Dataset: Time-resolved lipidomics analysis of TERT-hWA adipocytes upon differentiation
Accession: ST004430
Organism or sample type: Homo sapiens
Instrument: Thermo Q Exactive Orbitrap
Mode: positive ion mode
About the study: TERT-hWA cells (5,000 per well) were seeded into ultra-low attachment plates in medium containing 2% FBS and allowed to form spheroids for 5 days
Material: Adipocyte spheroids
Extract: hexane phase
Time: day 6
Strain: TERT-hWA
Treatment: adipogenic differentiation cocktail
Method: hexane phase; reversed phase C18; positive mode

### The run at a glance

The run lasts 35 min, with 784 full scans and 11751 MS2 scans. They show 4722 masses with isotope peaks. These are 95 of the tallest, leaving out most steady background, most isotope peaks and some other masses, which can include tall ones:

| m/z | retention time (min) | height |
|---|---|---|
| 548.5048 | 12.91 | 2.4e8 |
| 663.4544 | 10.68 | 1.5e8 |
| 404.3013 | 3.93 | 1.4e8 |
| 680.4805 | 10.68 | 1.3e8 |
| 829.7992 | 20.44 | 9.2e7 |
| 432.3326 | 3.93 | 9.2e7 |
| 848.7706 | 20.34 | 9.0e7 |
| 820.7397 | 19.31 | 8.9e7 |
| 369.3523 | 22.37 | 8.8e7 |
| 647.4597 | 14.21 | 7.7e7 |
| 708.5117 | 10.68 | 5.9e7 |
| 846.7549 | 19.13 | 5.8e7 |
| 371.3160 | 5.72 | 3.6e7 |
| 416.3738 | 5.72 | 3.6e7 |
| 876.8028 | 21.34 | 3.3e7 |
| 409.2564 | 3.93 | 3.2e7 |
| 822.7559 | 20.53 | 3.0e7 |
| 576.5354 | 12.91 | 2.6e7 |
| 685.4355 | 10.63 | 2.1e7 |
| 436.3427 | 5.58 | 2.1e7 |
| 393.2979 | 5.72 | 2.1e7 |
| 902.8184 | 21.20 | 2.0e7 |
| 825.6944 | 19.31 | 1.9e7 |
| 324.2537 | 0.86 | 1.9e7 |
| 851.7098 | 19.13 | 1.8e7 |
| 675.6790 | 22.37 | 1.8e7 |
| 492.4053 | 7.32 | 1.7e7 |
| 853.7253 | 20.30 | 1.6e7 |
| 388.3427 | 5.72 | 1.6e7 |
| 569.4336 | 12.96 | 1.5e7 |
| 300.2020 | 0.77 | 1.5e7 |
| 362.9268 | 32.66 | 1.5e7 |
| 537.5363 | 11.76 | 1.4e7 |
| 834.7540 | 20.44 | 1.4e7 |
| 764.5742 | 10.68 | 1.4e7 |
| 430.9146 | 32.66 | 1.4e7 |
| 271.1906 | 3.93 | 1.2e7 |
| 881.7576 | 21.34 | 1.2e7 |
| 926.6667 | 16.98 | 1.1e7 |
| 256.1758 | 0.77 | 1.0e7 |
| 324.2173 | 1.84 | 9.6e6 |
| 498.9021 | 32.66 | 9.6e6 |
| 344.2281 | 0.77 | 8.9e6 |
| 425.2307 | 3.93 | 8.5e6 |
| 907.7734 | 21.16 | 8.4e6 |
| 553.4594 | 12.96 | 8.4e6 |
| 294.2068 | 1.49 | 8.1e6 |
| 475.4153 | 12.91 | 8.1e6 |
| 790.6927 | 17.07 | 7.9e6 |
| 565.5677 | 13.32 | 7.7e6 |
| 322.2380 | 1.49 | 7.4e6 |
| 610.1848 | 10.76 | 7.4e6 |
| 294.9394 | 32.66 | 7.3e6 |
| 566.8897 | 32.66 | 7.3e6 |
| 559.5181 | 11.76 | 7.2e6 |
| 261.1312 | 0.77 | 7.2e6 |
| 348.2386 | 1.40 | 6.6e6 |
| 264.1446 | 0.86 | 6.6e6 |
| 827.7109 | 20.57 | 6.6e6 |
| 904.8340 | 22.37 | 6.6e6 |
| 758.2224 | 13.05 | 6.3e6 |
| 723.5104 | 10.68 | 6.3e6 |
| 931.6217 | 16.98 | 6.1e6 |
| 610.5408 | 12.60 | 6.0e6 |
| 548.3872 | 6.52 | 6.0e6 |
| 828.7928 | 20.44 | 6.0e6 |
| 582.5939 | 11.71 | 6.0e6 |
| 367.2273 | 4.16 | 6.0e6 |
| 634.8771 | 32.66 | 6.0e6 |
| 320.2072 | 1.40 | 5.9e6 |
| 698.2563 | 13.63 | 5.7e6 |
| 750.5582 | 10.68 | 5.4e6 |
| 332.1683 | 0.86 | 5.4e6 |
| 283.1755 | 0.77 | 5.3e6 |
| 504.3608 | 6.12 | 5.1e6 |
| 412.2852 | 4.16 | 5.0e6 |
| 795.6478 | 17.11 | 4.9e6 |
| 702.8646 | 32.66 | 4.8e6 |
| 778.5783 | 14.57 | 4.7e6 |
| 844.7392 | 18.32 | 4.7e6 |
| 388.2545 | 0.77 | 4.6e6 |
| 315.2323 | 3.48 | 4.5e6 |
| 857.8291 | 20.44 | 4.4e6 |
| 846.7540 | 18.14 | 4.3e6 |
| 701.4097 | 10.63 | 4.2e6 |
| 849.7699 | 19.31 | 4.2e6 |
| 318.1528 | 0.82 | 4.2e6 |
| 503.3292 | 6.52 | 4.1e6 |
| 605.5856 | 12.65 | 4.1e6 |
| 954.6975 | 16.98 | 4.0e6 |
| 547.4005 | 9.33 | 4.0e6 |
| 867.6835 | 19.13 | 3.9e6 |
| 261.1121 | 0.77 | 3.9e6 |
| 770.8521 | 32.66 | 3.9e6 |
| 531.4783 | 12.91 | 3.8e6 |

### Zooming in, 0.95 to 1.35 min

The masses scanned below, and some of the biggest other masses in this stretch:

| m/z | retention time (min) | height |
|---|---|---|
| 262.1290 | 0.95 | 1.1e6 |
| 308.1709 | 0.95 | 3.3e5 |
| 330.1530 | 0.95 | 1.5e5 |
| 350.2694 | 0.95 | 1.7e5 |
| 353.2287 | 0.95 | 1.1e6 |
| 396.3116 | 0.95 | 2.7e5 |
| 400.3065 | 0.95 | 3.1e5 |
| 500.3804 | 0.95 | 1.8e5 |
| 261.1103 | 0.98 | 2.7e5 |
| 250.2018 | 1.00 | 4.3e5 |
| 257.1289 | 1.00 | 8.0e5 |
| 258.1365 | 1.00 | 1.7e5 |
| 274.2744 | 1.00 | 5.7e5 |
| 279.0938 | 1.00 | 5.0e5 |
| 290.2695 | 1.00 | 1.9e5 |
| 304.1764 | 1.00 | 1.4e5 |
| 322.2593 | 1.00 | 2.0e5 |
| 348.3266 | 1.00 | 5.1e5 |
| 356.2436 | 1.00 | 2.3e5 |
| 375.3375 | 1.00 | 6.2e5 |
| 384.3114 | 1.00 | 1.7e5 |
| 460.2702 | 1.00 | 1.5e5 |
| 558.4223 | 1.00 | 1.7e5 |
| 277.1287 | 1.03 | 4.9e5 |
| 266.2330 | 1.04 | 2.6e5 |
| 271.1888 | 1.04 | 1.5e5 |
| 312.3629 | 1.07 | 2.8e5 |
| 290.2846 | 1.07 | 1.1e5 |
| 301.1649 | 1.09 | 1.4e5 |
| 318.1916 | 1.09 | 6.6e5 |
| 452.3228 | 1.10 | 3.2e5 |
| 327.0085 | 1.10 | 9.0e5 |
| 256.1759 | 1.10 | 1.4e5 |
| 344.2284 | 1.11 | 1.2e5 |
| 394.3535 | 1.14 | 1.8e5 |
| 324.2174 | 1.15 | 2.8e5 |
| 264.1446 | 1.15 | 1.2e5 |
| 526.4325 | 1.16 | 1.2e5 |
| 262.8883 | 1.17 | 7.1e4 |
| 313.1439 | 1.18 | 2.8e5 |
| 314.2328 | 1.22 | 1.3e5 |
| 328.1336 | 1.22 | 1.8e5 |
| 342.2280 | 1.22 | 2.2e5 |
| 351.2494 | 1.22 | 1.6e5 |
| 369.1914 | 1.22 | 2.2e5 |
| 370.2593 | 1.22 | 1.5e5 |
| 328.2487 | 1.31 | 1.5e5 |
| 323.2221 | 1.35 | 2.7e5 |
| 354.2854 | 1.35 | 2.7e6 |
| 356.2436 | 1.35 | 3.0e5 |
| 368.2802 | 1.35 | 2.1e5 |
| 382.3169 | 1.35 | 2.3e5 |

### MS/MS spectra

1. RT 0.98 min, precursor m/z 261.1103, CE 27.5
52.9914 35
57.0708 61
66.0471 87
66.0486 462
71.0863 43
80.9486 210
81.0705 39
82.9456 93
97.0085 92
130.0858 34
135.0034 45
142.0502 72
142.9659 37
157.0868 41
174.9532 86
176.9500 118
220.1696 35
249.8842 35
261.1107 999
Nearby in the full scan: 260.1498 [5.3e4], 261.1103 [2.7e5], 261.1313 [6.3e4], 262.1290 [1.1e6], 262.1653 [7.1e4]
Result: Fragments with one fitting formula: 157.0868 C8H13O3+, 142.0502 C6H8NO3+, 81.0705 C6H9+, 71.0863 C5H11+. Formula: undetermined. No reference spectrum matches.

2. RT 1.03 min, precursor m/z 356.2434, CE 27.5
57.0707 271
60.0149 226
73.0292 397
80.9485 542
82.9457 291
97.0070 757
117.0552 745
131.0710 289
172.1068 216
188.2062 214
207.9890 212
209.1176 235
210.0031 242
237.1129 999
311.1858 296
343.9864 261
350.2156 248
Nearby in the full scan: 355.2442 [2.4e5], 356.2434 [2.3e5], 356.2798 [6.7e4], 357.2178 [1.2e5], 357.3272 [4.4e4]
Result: Tentative composition C19H34NO5+. A better scan would help confirm this.

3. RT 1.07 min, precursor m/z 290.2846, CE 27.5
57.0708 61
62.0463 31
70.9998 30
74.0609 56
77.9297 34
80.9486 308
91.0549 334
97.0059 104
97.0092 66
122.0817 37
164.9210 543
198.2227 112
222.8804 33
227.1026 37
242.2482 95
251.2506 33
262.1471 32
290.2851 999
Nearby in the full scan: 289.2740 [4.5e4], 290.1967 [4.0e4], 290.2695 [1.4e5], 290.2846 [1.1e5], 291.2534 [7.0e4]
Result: Fragments with one fitting formula: 91.0549 C7H7+. Commonly read as 91.0549 (benzyl or tropylium), though other structures fit. Formula: undetermined. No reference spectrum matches. The spectrum may be mixed.

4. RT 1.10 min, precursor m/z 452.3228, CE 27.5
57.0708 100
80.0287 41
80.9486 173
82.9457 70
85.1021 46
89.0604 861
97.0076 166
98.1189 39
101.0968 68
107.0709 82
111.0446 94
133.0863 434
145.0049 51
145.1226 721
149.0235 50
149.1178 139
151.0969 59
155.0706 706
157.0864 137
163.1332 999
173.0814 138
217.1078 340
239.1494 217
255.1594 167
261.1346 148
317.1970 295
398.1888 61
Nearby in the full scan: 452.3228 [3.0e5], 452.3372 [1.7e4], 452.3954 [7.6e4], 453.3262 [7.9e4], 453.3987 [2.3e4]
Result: [M+NH4]+ of C22H42O8, probably Bis[2-(2-butoxyethoxy)ethyl] hexandioate, CCCCOCCOCCOC(=O)CCCCC(=O)OCCOCCOCCCC. Confidence 0.71.
Chance of each structure for C22H42O8 [M+NH4]+: Bis[2-(2-butoxyethoxy)ethyl] hexandioate, CCCCOCCOCCOC(=O)CCCCC(=O)OCCOCCOCCCC, p=71%; none of these, p=29%
Annotated peaks: 239.1494 = C10H23O6+; 217.1078 = C10H17O5+; 173.0814 = C8H13O4+; 163.1332 = C8H19O3+; 157.0864 = C8H13O3+; 155.0706 = C8H11O3+; 151.0969 = C6H15O4+; 149.1178 = C7H17O3+; 149.0235 = C8H5O3+; 145.1226 = C8H17O2+; 133.0863 = C6H13O3+; 111.0446 = C6H7O2+; 107.0709 = C4H11O3+; 101.0968 = C6H13O+; 89.0604 = C4H9O2+; 85.1021 = C6H13+; 57.0708 = C4H9+

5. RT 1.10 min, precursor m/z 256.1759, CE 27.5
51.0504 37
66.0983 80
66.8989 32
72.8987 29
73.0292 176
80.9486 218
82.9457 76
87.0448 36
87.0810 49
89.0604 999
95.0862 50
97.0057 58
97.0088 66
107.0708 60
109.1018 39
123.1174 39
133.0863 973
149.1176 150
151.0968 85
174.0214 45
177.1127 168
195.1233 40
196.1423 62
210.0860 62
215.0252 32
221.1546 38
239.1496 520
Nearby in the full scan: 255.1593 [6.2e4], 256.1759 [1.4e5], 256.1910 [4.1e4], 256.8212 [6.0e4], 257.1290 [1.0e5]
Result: [M+NH4]+ of C10H22O6, probably pentaethylene glycol, OCCOCCOCCOCCOCCO. Confidence 0.87. Class: Organooxygen compounds. The spectrum may be mixed.
Chance of each structure for C10H22O6 [M+NH4]+: pentaethylene glycol, OCCOCCOCCOCCOCCO, p=87%; none of these, p=13%
Annotated peaks: 239.1496 = C10H23O6+ (NH3 lost); 177.1127 = C8H17O4+; 151.0968 = C6H15O4+ (C4H11NO2 lost); 149.1176 = C7H17O3+ (C3H9NO3 lost); 133.0863 = C6H13O3+; 107.0708 = C4H11O3+ (C6H15NO3 lost); 95.0862 = C7H11+; 89.0604 = C4H9O2+; 87.0810 = C5H11O+; 73.0292 = C3H5O2+

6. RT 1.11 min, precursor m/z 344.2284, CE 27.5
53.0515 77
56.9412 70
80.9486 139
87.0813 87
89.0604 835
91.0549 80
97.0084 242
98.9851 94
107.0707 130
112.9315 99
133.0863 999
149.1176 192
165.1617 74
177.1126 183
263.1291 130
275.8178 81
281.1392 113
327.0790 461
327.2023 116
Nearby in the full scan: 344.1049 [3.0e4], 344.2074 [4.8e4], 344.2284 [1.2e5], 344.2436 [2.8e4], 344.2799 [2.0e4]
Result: [M+NH4]+ of C14H30O8; best candidate, uncertain: heptaethylene glycol, OCCOCCOCCOCCOCCOCCOCCO. Confidence 0.67. Class: Organooxygen compounds. The spectrum may be mixed.
Chance of each structure for C14H30O8 [M+NH4]+: heptaethylene glycol, OCCOCCOCCOCCOCCOCCOCCO, p=67%; none of these, p=33%
Annotated peaks: 327.2023 = C14H31O8+ (NH3 lost); 177.1126 = C8H17O4+; 149.1176 = C7H17O3+ (C7H17NO5 lost); 133.0863 = C6H13O3+; 107.0707 = C4H11O3+; 91.0549 = C7H7+; 89.0604 = C4H9O2+; 87.0813 = C5H11O+

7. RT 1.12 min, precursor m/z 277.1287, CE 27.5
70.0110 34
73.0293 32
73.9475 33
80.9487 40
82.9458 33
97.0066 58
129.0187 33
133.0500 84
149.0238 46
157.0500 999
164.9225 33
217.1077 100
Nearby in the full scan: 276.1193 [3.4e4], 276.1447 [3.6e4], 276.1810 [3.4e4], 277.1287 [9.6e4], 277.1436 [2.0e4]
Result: [M+H]+ of C12H20O7, probably Triethyl citrate, CCOC(=O)CC(O)(CC(=O)OCC)C(=O)OCC. Confidence 0.86. Class: Carboxylic acids and derivatives. The spectrum may be mixed.
Chance of each structure for C12H20O7 [M+H]+: Triethyl citrate, CCOC(=O)CC(O)(CC(=O)OCC)C(=O)OCC, p=86%; none of these, p=14%
Annotated peaks: 217.1077 = C10H17O5+ (C2H4O2 lost); 157.0500 = C7H9O4+ (C5H12O3 lost); 149.0238 = C8H5O3+; 133.0500 = C5H9O4+ (C7H12O3 lost)

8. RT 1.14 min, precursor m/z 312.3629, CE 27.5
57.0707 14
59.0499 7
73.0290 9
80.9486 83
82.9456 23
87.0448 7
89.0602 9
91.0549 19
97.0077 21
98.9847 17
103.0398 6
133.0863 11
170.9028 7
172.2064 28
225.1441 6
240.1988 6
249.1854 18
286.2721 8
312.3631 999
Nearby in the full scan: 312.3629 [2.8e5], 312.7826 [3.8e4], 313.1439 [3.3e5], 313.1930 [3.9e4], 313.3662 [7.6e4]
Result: Fragments with one fitting formula: 172.2064 C11H26N+, 103.0398 C4H7O3+, 91.0549 C7H7+, 89.0602 C4H9O2+, 87.0448 C4H7O2+, 73.0290 C3H5O2+. Commonly read as 91.0549 (benzyl or tropylium), though other structures fit. Formula: undetermined. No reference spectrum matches.

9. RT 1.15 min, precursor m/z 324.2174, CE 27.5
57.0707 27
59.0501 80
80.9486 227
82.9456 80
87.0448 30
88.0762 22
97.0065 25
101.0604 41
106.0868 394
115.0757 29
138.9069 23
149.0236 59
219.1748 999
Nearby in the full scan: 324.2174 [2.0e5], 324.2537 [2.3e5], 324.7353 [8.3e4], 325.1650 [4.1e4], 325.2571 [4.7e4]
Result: Tentative composition C18H30NO4+. Confidence 0.57. The spectrum may be mixed.
Annotated peaks: 219.1748 = C15H23O+ (C3H7NO3 lost); 149.0236 = C8H5O3+; 101.0604 = C5H9O2+; 59.0501 = C3H7O+

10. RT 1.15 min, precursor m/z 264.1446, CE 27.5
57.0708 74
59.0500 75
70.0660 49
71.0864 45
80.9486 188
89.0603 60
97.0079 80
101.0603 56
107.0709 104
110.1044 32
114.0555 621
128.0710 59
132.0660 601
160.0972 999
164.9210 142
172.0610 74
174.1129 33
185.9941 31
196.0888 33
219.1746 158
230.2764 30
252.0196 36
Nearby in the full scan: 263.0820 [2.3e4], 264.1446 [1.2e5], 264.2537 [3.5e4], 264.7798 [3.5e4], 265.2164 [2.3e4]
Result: Tentative composition C11H22NO6+. Confidence 0.86.
Annotated peaks: 160.0972 = C7H14NO3+ (C4H8O3 lost); 132.0660 = C5H10NO3+ (C6H12O3 lost); 128.0710 = C6H10NO2+ (C5H12O4 lost); 114.0555 = C5H8NO2+ (C6H14O4 lost); 107.0709 = C4H11O3+ (C7H11NO3 lost); 101.0603 = C5H9O2+ (C6H13NO4 lost); 89.0603 = C4H9O2+ (C7H13NO4 lost); 71.0864 = C5H11+ (C6H11NO6 lost); 70.0660 = C4H8N+ (C7H14O6 lost); 59.0500 = C3H7O+; 57.0708 = C4H9+

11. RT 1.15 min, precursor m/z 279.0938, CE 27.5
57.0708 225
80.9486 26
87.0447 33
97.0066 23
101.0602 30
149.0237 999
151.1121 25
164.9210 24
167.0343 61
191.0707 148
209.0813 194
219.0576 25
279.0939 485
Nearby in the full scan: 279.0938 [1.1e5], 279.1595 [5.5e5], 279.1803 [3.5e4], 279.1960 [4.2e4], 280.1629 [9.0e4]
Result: Tentative composition C18H16OP+. A better scan would help confirm this. Much of the strong signal is not assigned to this ion. The spectrum may be mixed.

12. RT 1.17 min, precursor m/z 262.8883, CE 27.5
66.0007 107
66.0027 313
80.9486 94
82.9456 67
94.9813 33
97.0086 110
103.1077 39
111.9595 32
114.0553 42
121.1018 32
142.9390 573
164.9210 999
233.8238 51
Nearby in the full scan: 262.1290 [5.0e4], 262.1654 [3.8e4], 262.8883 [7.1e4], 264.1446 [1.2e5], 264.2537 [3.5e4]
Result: Likely inorganic or metal-containing ion. Confidence 0.80. The spectrum may be mixed.

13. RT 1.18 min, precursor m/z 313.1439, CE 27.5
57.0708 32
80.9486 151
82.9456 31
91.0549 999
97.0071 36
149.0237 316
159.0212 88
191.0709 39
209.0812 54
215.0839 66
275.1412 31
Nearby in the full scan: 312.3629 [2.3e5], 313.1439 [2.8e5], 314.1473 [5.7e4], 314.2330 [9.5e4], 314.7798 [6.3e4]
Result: Likely Benzyl butyl phthalate, CCCCOC(=O)c1ccccc1C(=O)OCc1ccccc1 or a close isomer (C19H20O4, [M+H]+). Confidence 0.82. Class: Benzene and substituted derivatives.
Annotated peaks: 209.0812 = C11H13O4+ (C8H8 lost); 149.0237 = C8H5O3+ (C11H16O lost); 91.0549 = C7H7+

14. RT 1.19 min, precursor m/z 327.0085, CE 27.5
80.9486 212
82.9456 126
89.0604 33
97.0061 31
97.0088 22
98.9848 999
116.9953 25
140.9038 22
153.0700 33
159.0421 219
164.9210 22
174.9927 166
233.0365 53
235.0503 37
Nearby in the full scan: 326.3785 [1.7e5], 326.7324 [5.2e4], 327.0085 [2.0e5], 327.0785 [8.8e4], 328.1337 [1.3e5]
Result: Tentative composition C9H19Cl3O4P+. The spectrum may be mixed.

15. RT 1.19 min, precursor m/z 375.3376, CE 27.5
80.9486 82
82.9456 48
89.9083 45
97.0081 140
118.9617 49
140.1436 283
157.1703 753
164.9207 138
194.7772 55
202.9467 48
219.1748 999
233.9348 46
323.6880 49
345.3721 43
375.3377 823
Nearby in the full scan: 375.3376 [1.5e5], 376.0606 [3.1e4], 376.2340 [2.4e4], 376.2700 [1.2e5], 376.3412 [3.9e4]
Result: Candidate ion formulas, none certain: C24H43N2O+ 0.84. The first would be C24H42N2O as [M+H]+. Under C24H43N2O+: peaks explained: 219.1748 C15H23O+, 157.1703 C9H21N2+, 140.1436 C9H18N+. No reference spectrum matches.

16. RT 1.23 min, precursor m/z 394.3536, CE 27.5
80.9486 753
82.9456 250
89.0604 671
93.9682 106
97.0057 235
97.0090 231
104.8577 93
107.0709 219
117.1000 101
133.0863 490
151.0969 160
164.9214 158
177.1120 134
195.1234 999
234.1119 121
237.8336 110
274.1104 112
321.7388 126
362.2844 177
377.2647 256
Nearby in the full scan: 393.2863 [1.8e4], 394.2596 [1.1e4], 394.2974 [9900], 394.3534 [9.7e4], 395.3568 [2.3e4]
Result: Ion formula C21H48NO5+; adduct and structure open. A better scan would help confirm this.

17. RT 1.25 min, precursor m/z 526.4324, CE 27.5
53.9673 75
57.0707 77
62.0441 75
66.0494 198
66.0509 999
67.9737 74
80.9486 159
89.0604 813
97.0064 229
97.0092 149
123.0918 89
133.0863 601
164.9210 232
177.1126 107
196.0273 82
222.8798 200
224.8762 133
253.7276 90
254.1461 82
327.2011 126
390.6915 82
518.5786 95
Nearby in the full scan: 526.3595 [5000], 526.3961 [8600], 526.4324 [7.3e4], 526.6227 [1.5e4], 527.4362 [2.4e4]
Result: Ion formula C27H60NO8+; adduct and structure open. A better scan would help confirm this. Much of the strong signal is not assigned to this ion.

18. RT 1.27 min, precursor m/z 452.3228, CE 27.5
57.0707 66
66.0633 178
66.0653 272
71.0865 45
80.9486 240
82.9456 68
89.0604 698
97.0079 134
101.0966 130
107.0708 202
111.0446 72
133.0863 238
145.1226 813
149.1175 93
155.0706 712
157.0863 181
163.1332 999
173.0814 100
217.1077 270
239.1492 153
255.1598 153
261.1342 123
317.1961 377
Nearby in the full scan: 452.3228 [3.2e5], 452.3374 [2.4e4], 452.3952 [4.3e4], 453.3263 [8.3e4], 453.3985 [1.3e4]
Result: [M+NH4]+ of C22H42O8, probably Bis[2-(2-butoxyethoxy)ethyl] hexandioate, CCCCOCCOCCOC(=O)CCCCC(=O)OCCOCCOCCCC. Confidence 0.71.
Chance of each structure for C22H42O8 [M+NH4]+: Bis[2-(2-butoxyethoxy)ethyl] hexandioate, CCCCOCCOCCOC(=O)CCCCC(=O)OCCOCCOCCCC, p=71%; none of these, p=29%
Annotated peaks: 239.1492 = C10H23O6+; 217.1077 = C10H17O5+; 173.0814 = C8H13O4+; 163.1332 = C8H19O3+; 157.0863 = C8H13O3+; 155.0706 = C8H11O3+; 149.1175 = C7H17O3+; 145.1226 = C8H17O2+; 133.0863 = C6H13O3+; 111.0446 = C6H7O2+; 107.0708 = C4H11O3+; 101.0966 = C6H13O+; 89.0604 = C4H9O2+; 71.0865 = C5H11+; 57.0707 = C4H9+

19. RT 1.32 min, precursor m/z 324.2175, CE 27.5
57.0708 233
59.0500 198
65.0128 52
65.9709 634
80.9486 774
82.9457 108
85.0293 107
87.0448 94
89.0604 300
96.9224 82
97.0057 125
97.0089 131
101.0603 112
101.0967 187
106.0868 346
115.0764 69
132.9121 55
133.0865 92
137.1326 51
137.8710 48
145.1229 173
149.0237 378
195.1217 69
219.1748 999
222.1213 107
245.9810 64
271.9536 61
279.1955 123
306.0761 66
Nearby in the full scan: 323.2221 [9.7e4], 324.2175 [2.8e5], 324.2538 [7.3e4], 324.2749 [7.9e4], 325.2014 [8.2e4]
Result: Tentative composition C18H30NO4+. Confidence 0.59.
Annotated peaks: 219.1748 = C15H23O+ (C3H7NO3 lost); 149.0237 = C8H5O3+; 145.1229 = C8H17O2+ (C10H13NO2 lost); 137.1326 = C10H17+ (C8H13NO4 lost); 115.0764 = C6H11O2+; 101.0967 = C6H13O+; 101.0603 = C5H9O2+; 87.0448 = C4H7O2+; 85.0293 = C4H5O2+; 59.0500 = C3H7O+; 57.0708 = C4H9+

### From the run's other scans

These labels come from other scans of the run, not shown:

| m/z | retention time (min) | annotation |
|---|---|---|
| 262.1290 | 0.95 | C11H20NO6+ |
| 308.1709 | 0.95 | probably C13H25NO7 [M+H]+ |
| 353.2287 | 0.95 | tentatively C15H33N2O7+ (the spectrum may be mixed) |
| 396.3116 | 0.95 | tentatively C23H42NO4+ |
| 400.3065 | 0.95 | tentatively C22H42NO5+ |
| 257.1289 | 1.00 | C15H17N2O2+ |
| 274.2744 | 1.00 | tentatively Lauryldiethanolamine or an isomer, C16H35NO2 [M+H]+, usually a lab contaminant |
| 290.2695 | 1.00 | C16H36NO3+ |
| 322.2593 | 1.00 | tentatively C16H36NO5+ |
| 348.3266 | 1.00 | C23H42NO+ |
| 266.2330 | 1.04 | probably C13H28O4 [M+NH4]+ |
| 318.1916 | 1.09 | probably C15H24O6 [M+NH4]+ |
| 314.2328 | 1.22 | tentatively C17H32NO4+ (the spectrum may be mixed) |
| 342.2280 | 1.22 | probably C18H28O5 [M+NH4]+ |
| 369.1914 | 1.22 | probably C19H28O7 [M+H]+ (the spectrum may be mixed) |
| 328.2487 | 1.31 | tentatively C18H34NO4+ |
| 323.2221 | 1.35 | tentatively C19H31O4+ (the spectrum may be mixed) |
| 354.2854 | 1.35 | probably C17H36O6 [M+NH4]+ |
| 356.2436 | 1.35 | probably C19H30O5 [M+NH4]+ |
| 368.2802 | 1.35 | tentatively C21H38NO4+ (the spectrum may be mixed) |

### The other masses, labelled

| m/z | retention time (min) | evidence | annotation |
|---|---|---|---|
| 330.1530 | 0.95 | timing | probably [M+Na]+ of the molecule that gives 308.1709 (C13H25NO7) |
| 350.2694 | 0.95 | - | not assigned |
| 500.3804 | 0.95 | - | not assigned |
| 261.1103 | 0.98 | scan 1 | not assigned |
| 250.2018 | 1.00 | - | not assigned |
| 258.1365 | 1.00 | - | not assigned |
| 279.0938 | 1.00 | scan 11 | tentatively C18H16OP+ (the spectrum may be mixed) |
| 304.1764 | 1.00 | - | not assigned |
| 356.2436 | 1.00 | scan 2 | tentatively C19H34NO5+ |
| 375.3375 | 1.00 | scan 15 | not assigned |
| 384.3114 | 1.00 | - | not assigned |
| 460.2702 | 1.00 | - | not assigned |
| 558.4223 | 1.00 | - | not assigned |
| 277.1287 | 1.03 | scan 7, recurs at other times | likely Triethyl citrate, C12H20O7 [M+H]+ (the spectrum may be mixed), usually a lab contaminant (perhaps background, or a peak's tail) |
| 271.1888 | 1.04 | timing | probably [M+Na]+ of the molecule that gives 266.2330 (C13H28O4) |
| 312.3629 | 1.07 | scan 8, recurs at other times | not assigned (perhaps background, or a peak's tail) |
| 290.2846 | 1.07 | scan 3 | not assigned |
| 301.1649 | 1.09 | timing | probably [M+H]+ of the molecule that gives 318.1916 (C15H24O6) |
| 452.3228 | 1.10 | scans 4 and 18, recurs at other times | likely Bis[2-(2-butoxyethoxy)ethyl] hexandioate, C22H42O8 [M+NH4]+, usually a lab contaminant (perhaps background, or a peak's tail) |
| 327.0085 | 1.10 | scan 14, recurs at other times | tentatively C9H19Cl3O4P+ (the spectrum may be mixed) (perhaps background, or a peak's tail) |
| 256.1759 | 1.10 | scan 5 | likely pentaethylene glycol, C10H22O6 [M+NH4]+ (the spectrum may be mixed), usually a lab contaminant |
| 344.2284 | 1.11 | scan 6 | tentatively heptaethylene glycol, C14H30O8 [M+NH4]+ (the spectrum may be mixed), usually a lab contaminant |
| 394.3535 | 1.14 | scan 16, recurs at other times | probably C21H48NO5+ (perhaps background, or a peak's tail) |
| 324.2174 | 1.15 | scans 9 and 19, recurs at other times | tentatively C18H30NO4+ (the spectrum may be mixed) (perhaps background, or a peak's tail) |
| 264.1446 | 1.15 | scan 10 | tentatively C11H22NO6+ |
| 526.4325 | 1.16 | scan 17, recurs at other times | probably C27H60NO8+ (the spectrum may be mixed) (perhaps background, or a peak's tail) |
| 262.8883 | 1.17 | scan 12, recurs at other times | probably an inorganic or metal-containing ion (perhaps background, or a peak's tail) |
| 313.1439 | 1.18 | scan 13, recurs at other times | likely Benzyl butyl phthalate or an isomer, C19H20O4 [M+H]+, usually a lab contaminant (perhaps background, or a peak's tail) |
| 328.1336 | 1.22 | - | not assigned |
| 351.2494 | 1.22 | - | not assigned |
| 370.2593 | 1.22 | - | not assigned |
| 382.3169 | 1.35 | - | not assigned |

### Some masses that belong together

- At 0.95 min, 2 masses probably come from one molecule, C13H25NO7: 308.1709 [M+H]+ and 330.1530 [M+Na]+.
- At 1.04 min, 2 masses probably come from one molecule, C13H28O4: 266.2330 [M+NH4]+ and 271.1888 [M+Na]+.
- At 1.09 min, 2 masses probably come from one molecule, C15H24O6: 318.1916 [M+NH4]+ and 301.1649 [M+H]+.